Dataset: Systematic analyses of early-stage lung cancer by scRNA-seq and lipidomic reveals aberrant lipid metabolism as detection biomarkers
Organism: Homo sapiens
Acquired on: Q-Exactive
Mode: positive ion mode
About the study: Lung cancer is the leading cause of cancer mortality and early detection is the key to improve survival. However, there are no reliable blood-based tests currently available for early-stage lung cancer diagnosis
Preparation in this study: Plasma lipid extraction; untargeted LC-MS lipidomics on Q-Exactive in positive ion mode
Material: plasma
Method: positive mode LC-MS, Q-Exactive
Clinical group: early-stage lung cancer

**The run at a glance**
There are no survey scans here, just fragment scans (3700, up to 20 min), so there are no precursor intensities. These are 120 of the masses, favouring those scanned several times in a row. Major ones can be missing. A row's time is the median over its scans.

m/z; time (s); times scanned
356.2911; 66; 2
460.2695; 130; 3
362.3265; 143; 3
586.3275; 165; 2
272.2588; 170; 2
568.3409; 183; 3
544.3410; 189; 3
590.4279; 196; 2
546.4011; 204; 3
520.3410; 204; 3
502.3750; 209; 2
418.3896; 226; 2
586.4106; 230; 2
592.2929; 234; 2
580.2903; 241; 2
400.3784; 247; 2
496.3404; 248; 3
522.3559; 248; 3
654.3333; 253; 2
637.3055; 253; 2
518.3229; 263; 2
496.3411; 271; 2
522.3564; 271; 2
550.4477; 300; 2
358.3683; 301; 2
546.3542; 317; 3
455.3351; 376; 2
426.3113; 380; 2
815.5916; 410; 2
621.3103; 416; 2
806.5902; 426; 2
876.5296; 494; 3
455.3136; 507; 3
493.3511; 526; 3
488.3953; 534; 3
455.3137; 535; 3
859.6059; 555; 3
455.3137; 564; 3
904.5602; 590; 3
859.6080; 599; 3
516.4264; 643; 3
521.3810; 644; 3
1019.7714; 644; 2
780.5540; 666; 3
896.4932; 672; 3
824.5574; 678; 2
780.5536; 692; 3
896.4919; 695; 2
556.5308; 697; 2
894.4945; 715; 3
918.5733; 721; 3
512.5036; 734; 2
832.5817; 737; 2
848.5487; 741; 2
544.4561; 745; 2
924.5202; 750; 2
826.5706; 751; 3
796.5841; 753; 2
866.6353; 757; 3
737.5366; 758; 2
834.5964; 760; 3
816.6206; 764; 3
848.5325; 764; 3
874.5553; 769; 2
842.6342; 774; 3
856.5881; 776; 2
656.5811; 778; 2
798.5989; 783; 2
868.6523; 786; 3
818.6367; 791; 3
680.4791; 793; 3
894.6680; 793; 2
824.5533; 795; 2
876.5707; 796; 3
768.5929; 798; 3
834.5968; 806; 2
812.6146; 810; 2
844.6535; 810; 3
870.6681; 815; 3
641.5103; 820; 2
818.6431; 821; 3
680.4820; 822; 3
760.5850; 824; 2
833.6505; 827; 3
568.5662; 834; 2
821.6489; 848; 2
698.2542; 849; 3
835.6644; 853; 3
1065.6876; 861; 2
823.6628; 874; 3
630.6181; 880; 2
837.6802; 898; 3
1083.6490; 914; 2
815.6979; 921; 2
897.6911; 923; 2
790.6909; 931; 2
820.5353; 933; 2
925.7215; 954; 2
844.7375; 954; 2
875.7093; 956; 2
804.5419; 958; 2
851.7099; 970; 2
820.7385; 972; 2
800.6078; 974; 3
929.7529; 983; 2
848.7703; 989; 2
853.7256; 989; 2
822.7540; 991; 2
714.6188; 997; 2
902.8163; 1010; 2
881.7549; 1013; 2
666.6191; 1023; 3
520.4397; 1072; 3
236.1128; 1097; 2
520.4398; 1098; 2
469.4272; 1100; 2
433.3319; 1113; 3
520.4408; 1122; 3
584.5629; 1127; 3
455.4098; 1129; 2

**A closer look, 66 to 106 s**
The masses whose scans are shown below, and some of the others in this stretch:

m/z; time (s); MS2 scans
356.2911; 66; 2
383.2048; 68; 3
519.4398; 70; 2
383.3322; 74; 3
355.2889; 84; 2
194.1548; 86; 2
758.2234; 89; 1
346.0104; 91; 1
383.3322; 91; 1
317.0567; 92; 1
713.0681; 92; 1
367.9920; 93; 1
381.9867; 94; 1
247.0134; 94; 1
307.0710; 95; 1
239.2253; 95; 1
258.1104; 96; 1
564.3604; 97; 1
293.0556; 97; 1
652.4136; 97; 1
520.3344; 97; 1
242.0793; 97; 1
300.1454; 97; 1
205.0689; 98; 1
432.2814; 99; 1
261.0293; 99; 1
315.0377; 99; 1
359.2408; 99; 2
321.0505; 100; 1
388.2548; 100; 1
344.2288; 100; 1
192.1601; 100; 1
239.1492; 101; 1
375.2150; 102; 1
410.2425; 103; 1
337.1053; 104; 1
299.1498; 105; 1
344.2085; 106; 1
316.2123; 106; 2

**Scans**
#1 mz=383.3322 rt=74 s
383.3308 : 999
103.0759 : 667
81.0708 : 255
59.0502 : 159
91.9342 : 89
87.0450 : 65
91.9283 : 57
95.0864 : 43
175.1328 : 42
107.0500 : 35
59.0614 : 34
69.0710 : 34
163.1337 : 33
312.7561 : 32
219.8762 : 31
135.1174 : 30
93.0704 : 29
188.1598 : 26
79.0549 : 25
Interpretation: Ion formula probably C27H43O+. This scan alone may not settle the call.

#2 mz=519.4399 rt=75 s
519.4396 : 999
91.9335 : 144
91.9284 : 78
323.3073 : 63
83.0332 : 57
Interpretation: The ion is C31H60NaO4+. Another ion of the same compound would help confirm this.

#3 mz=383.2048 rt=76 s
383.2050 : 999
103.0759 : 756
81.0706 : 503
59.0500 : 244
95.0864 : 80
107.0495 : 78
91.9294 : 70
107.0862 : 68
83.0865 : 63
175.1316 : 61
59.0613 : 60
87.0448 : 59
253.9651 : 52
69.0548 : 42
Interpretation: Ion formula probably C18H32NaO7+. This spectrum alone may not be enough to confirm it. Confidence 0.63.
Fragment ions:
  59.0500 C3H7O+
  81.0706 C6H9+
  83.0865 C6H11+
  87.0448 C4H7O2+
  95.0864 C7H11+
  103.0759 C5H11O2+
  107.0495 C7H7O+
  107.0862 C8H11+
  383.2050 C18H32NaO7+ precursor
Candidates for C18H32O7 [M+Na]+, with the chance of each:
  Tributyl citrate, CCCCOC(=O)CC(O)(CC(=O)OCCCC)C(=O)OCCCC, p=0.32
  tris(2-methylpropyl) 2-hydroxypropane-1,2,3-tricarboxylate, CC(C)COC(=O)CC(O)(CC(=O)OCC(C)C)C(=O)OCC(C)C, p=0.05
  dibutyl 2-(1-butylperoxyethenyl)-2-hydroxybutanedioate, C=C(OOCCCC)C(O)(CC(=O)OCCCC)C(=O)OCCCC, p=0.05
  none of these, p=0.58

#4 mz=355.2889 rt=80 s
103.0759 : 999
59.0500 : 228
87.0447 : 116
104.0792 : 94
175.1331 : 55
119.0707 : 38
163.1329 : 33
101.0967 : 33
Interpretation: Ion C17H40NO6+, likely [M+NH4]+ of C17H36O6; structure open. What was isolated is the M+1 isotope of that ion. Confidence 0.71.

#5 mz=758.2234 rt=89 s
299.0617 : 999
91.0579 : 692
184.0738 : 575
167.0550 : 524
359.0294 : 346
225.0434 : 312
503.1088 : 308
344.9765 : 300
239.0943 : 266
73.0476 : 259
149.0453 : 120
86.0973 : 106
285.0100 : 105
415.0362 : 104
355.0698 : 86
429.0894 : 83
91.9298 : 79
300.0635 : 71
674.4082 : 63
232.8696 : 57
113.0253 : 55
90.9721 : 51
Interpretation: Reads as siloxane background ion. Confidence 0.95.

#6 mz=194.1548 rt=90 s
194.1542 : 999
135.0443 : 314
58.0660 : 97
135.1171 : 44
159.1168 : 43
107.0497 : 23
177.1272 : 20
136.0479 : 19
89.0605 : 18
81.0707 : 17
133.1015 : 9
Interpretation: Ion C12H20NO+, likely [M+H]+ of C12H19NO; structure open.

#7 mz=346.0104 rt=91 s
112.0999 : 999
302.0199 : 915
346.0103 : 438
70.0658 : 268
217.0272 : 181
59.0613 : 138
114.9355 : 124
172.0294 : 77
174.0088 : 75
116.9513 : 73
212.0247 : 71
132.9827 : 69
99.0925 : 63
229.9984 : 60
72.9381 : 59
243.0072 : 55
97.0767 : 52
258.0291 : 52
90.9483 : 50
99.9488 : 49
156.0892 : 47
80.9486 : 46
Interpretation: Mass differences fit CO2 to 302.0199. Fragments with one fitting formula: 99.0925 C5H11N2+, 97.0767 C5H9N2+, 70.0658 C4H8N+, 59.0613 C2H7N2+. No confident formula. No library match.

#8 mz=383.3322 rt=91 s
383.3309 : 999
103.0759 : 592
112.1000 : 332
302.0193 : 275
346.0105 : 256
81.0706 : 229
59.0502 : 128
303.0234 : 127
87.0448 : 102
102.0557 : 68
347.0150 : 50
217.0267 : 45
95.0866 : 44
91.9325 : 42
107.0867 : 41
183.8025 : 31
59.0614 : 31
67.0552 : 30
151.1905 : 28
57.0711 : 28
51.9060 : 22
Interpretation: Ion formula probably C27H43O+. This scan alone may not settle the call. Much of the strong signal is not assigned to this ion.

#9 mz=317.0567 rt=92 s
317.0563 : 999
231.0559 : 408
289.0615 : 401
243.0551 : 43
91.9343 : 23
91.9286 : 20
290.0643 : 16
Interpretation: Mass differences fit CO to 289.0615, C2H2O3 to 243.0551, C3H2O3 to 231.0559. Ranked ion formulas (unconfirmed): C13H14N2NaO4S+ 0.09. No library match.

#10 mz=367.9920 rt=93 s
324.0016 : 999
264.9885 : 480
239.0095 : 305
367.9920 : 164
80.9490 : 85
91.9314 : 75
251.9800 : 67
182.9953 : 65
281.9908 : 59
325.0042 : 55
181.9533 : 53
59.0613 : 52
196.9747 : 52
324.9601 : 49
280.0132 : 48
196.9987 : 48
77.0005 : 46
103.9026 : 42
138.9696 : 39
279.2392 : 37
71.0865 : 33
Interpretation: Reads as metal adduct ion. This scan alone may not settle the call. Confidence 0.76.

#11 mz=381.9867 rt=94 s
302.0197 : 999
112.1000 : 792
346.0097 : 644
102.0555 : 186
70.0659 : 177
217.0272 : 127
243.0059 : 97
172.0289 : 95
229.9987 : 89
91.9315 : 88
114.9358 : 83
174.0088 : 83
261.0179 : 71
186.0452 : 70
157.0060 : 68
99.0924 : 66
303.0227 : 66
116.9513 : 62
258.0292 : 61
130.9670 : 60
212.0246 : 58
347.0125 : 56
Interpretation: Reads as iron adduct ion (FeC13H12NO9+). Confidence 0.62.

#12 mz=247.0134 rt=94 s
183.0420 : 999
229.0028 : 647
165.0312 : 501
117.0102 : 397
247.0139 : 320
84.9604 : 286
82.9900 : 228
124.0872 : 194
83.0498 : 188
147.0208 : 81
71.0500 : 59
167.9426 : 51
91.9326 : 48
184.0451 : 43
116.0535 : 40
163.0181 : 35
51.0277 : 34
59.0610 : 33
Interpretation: Ion C5H13O7P2+, likely [M+H]+ of C5H12O7P2; structure open. Confidence 0.89.
Fragment ions:
  71.0500 C4H7O+ (loss of CH6O6P2)
  82.9900 H4O3P+ (loss of C5H9O4P)
  83.0498 C5H7O+
  147.0208 C5H8O3P+
  165.0312 C5H10O4P+ (loss of H3O3P)
  229.0028 C5H11O6P2+ (loss of H2O)
  247.0139 C5H13O7P2+ precursor

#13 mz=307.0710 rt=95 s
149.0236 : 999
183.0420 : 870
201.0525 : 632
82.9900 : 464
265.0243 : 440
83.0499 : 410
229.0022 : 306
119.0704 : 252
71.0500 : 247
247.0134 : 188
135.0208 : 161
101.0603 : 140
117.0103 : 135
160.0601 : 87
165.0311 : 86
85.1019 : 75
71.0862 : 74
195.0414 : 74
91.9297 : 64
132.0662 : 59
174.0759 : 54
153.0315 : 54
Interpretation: Mass differences fit C3H6 to 265.0243. Fragments with one fitting formula: 132.0662 C5H10NO3+, 119.0704 C5H11O3+, 85.1019 C6H13+, 83.0499 C5H7O+, 71.0862 C5H11+, 71.0500 C4H7O+. No confident formula. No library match.

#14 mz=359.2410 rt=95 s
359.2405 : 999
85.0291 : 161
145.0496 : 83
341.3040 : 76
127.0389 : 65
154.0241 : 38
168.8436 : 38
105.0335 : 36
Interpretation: Ion C17H36NaO6+, likely [M+Na]+ of C17H36O6; structure open. Confidence 0.88. Class: Organooxygen compounds. Another ion of the same compound would help confirm this.
Fragment ions:
  85.0291 C4H5O2+
  105.0335 C7H5O+
  127.0389 C6H7O3+
  145.0496 C6H9O4+
  359.2405 C17H36NaO6+ precursor

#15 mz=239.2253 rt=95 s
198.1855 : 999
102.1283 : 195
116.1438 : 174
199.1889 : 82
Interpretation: Fragments with one fitting formula: 116.1438 C7H18N+, 102.1283 C6H16N+. No confident formula. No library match.

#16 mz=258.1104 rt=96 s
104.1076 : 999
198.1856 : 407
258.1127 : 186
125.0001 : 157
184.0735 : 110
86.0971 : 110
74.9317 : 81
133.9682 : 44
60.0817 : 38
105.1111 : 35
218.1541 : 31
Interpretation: Fragments with one fitting formula: 104.1076 C5H14NO+, 86.0971 C5H12N+. No confident formula. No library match.

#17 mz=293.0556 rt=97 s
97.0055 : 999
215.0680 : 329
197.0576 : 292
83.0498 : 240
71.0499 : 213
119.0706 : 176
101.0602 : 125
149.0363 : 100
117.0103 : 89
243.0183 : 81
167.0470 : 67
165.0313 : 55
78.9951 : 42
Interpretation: Ion C7H19O8P2+, likely [M+H]+ of C7H18O8P2; structure open. Confidence 0.89. Class: Organic phosphonic acids and derivatives. This scan alone may not settle the call.
Fragment ions:
  71.0499 C4H7O+
  83.0498 C5H7O+
  97.0055 CH6O3P+ (loss of C6H13O5P)
  101.0602 C5H9O2+
  119.0706 C5H11O3+ (loss of C2H8O5P2)
  149.0363 C5H10O3P+
  165.0313 C5H10O4P+
  167.0470 C5H12O4P+ (loss of C2H7O4P)
  197.0576 C6H14O5P+ (loss of CH5O3P)
  243.0183 C6H13O6P2+
Candidates for C7H18O8P2 [M+H]+, with the chance of each:
  CP(=O)(O)OCC(CO)(CO)COP(C)(=O)O, p=0.37
  none of these, p=0.63

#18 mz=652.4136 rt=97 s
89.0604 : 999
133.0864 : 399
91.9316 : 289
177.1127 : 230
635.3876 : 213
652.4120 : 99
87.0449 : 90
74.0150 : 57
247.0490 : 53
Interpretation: [M+NH4]+ of C28H58O15, probably HO-PEG14-OH, OCCOCCOCCOCCOCCOCCOCCOCCOCCOCCOCCOCCOCCOCCO. Confidence 0.83. Class: Organooxygen compounds.
Fragment ions:
  87.0449 C4H7O2+
  89.0604 C4H9O2+
  133.0864 C6H13O3+
  177.1127 C8H17O4+
  635.3876 C28H59O15+ (loss of NH3)
  652.4120 C28H62NO15+ precursor
Candidates for C28H58O15 [M+NH4]+, with the chance of each:
  HO-PEG14-OH, OCCOCCOCCOCCOCCOCCOCCOCCOCCOCCOCCOCCOCCOCCO, p=0.83
  none of these, p=0.17

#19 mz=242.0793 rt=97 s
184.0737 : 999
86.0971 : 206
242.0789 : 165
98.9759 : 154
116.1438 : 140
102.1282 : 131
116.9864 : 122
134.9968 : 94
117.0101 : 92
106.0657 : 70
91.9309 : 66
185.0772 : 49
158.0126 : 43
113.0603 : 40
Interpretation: Ion formula probably C7H17NO6P+. Confidence 0.75.
Fragment ions:
  86.0971 C5H12N+ (loss of C2H5O6P)
  102.1282 C6H16N+ (loss of CHO6P)
  106.0657 C7H8N+
  113.0603 C6H9O2+
  184.0737 C5H15NO4P+ (loss of C2H2O2)
  242.0789 C7H17NO6P+ precursor
Candidates for C7H17NO6P [M+H]+, with the chance of each:
  C[N+](C)(C)CCOP(=O)(O)OCC(=O)O, p=0.38
  none of these, p=0.62

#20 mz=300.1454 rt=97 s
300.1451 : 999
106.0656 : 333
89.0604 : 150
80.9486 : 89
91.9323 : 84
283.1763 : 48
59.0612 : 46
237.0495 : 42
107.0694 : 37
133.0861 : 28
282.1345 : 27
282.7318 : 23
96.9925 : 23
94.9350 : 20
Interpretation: Ranked ion formulas (unconfirmed): C14H22NO6+ 0.71; C15H18N5O2+ 0.11. If right, neutral C14H21NO6, [M+H]+. Under C14H22NO6+: peaks explained: 282.1345 C14H20NO5+, 133.0861 C6H13O3+, 106.0656 C7H8N+, 96.9925 C4HO3+, 89.0604 C4H9O2+. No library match.

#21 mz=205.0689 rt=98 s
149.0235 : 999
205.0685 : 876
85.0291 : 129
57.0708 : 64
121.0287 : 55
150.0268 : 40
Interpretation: The ion is C6H14NaO6+. This scan alone may not settle the call.

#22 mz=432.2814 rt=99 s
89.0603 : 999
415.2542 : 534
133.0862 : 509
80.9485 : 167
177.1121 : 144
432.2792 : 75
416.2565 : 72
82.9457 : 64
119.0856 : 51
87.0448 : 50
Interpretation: [M+NH4]+ of C18H38O10, probably Nonaethylene glycol, OCCOCCOCCOCCOCCOCCOCCOCCOCCO. Confidence 0.86. Class: Organooxygen compounds.
Fragment ions:
  87.0448 C4H7O2+
  89.0603 C4H9O2+
  119.0856 C9H11+
  133.0862 C6H13O3+
  177.1121 C8H17O4+
  415.2542 C18H39O10+ (loss of NH3)
  432.2792 C18H42NO10+ precursor
Candidates for C18H38O10 [M+NH4]+, with the chance of each:
  Nonaethylene glycol, OCCOCCOCCOCCOCCOCCOCCOCCOCCO, p=0.86
  none of these, p=0.14

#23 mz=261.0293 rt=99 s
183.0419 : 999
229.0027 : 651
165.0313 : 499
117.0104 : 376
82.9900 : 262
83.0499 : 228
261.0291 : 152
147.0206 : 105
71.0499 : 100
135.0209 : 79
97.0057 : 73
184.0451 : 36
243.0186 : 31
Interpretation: Reads as calcium adduct ion (CaC8H13O7+). Confidence 0.67.

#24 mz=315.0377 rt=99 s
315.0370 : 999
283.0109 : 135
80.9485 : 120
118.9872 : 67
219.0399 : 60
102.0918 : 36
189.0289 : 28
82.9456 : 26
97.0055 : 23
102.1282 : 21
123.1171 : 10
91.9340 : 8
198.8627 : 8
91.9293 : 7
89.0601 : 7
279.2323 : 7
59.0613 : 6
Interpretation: Appears at about the same time as scan 17, and the two masses fit one molecule, C7H18O8P2, as [M+H]+ there and [M+Na]+ here. That would make the ion C7H18NaO8P2+.
Fragment ions:
  89.0601 C4H9O2+
  118.9872 CH5NaO3P+ (loss of C6H13O5P)
  189.0289 C5H11NaO4P+ (loss of C2H7O4P)
  219.0399 C6H13NaO5P+ (loss of CH5O3P)
  283.0109 C6H14NaO7P2+ (loss of CH4O)
  315.0370 C7H18NaO8P2+ precursor

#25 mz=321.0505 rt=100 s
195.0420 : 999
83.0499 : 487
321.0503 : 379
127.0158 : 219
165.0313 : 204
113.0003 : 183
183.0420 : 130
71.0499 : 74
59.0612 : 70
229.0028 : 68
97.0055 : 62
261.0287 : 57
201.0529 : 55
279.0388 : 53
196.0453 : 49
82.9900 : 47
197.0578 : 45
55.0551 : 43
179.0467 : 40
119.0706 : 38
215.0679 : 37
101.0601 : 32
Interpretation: Fragments with one fitting formula: 71.0499 C4H7O+, 59.0612 C2H7N2+. No confident formula. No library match.

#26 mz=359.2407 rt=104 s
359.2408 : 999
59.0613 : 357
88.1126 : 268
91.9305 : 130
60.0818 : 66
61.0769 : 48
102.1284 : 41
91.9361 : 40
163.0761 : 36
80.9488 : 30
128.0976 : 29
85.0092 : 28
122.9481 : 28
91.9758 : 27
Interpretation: The ion is C17H36NaO6+. Another ion of the same compound would help confirm this.

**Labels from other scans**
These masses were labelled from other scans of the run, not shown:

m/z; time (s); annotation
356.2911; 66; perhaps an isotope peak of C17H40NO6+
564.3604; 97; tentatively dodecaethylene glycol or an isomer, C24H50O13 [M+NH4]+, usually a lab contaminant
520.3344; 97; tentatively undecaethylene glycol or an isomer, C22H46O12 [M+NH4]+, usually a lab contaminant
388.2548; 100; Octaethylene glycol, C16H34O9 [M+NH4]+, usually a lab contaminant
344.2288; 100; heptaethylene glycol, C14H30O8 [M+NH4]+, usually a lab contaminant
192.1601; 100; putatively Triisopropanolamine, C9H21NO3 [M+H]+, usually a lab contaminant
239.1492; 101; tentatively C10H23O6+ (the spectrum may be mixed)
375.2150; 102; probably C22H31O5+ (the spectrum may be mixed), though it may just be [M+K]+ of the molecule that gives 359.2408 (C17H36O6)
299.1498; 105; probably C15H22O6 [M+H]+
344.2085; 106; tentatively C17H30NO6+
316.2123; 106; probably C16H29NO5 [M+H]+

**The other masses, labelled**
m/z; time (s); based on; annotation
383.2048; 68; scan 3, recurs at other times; tentatively C18H32NaO7+ (perhaps background, or a peak's tail)
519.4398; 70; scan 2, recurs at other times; probably C31H60NaO4+ (perhaps background, or a peak's tail)
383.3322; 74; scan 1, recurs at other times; tentatively C27H43O+ (perhaps background, or a peak's tail)
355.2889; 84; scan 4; perhaps an isotope peak of C17H40NO6+
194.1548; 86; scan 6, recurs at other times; probably C12H19NO [M+H]+ (perhaps background, or a peak's tail)
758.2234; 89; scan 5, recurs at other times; probably a siloxane background ion (perhaps background, or a peak's tail)
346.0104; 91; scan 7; unlabelled
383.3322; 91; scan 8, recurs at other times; tentatively C27H43O+ (the spectrum may be mixed) (perhaps background, or a peak's tail)
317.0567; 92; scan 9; unlabelled
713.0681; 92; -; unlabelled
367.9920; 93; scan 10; probably a metal adduct ion
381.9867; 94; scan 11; probably an iron adduct ion
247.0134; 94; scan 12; probably C5H12O7P2 [M+H]+
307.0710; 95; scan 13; unlabelled
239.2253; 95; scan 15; unlabelled
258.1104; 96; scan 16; unlabelled
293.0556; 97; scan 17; probably C7H18O8P2 [M+H]+
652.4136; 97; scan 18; likely HO-PEG14-OH, C28H58O15 [M+NH4]+, usually a lab contaminant
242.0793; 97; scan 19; tentatively C7H17NO6P+
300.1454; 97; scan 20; unlabelled
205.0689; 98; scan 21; probably C6H14NaO6+
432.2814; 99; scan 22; likely Nonaethylene glycol, C18H38O10 [M+NH4]+, usually a lab contaminant
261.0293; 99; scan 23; probably a calcium adduct ion
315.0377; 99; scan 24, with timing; probably [M+Na]+ of the molecule that gives 293.0556 (C7H18O8P2)
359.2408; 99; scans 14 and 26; probably C17H36O6 [M+Na]+
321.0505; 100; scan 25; unlabelled
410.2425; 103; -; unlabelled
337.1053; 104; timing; probably [M+K]+ of the molecule that gives 299.1498 (C15H22O6)

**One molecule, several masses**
- At 97 s, 2 masses probably come from one molecule, C7H18O8P2: 293.0556 [M+H]+ and 315.0377 [M+Na]+.
- At 105 s, 2 masses probably come from one molecule, C15H22O6: 299.1498 [M+H]+ and 337.1053 [M+K]+.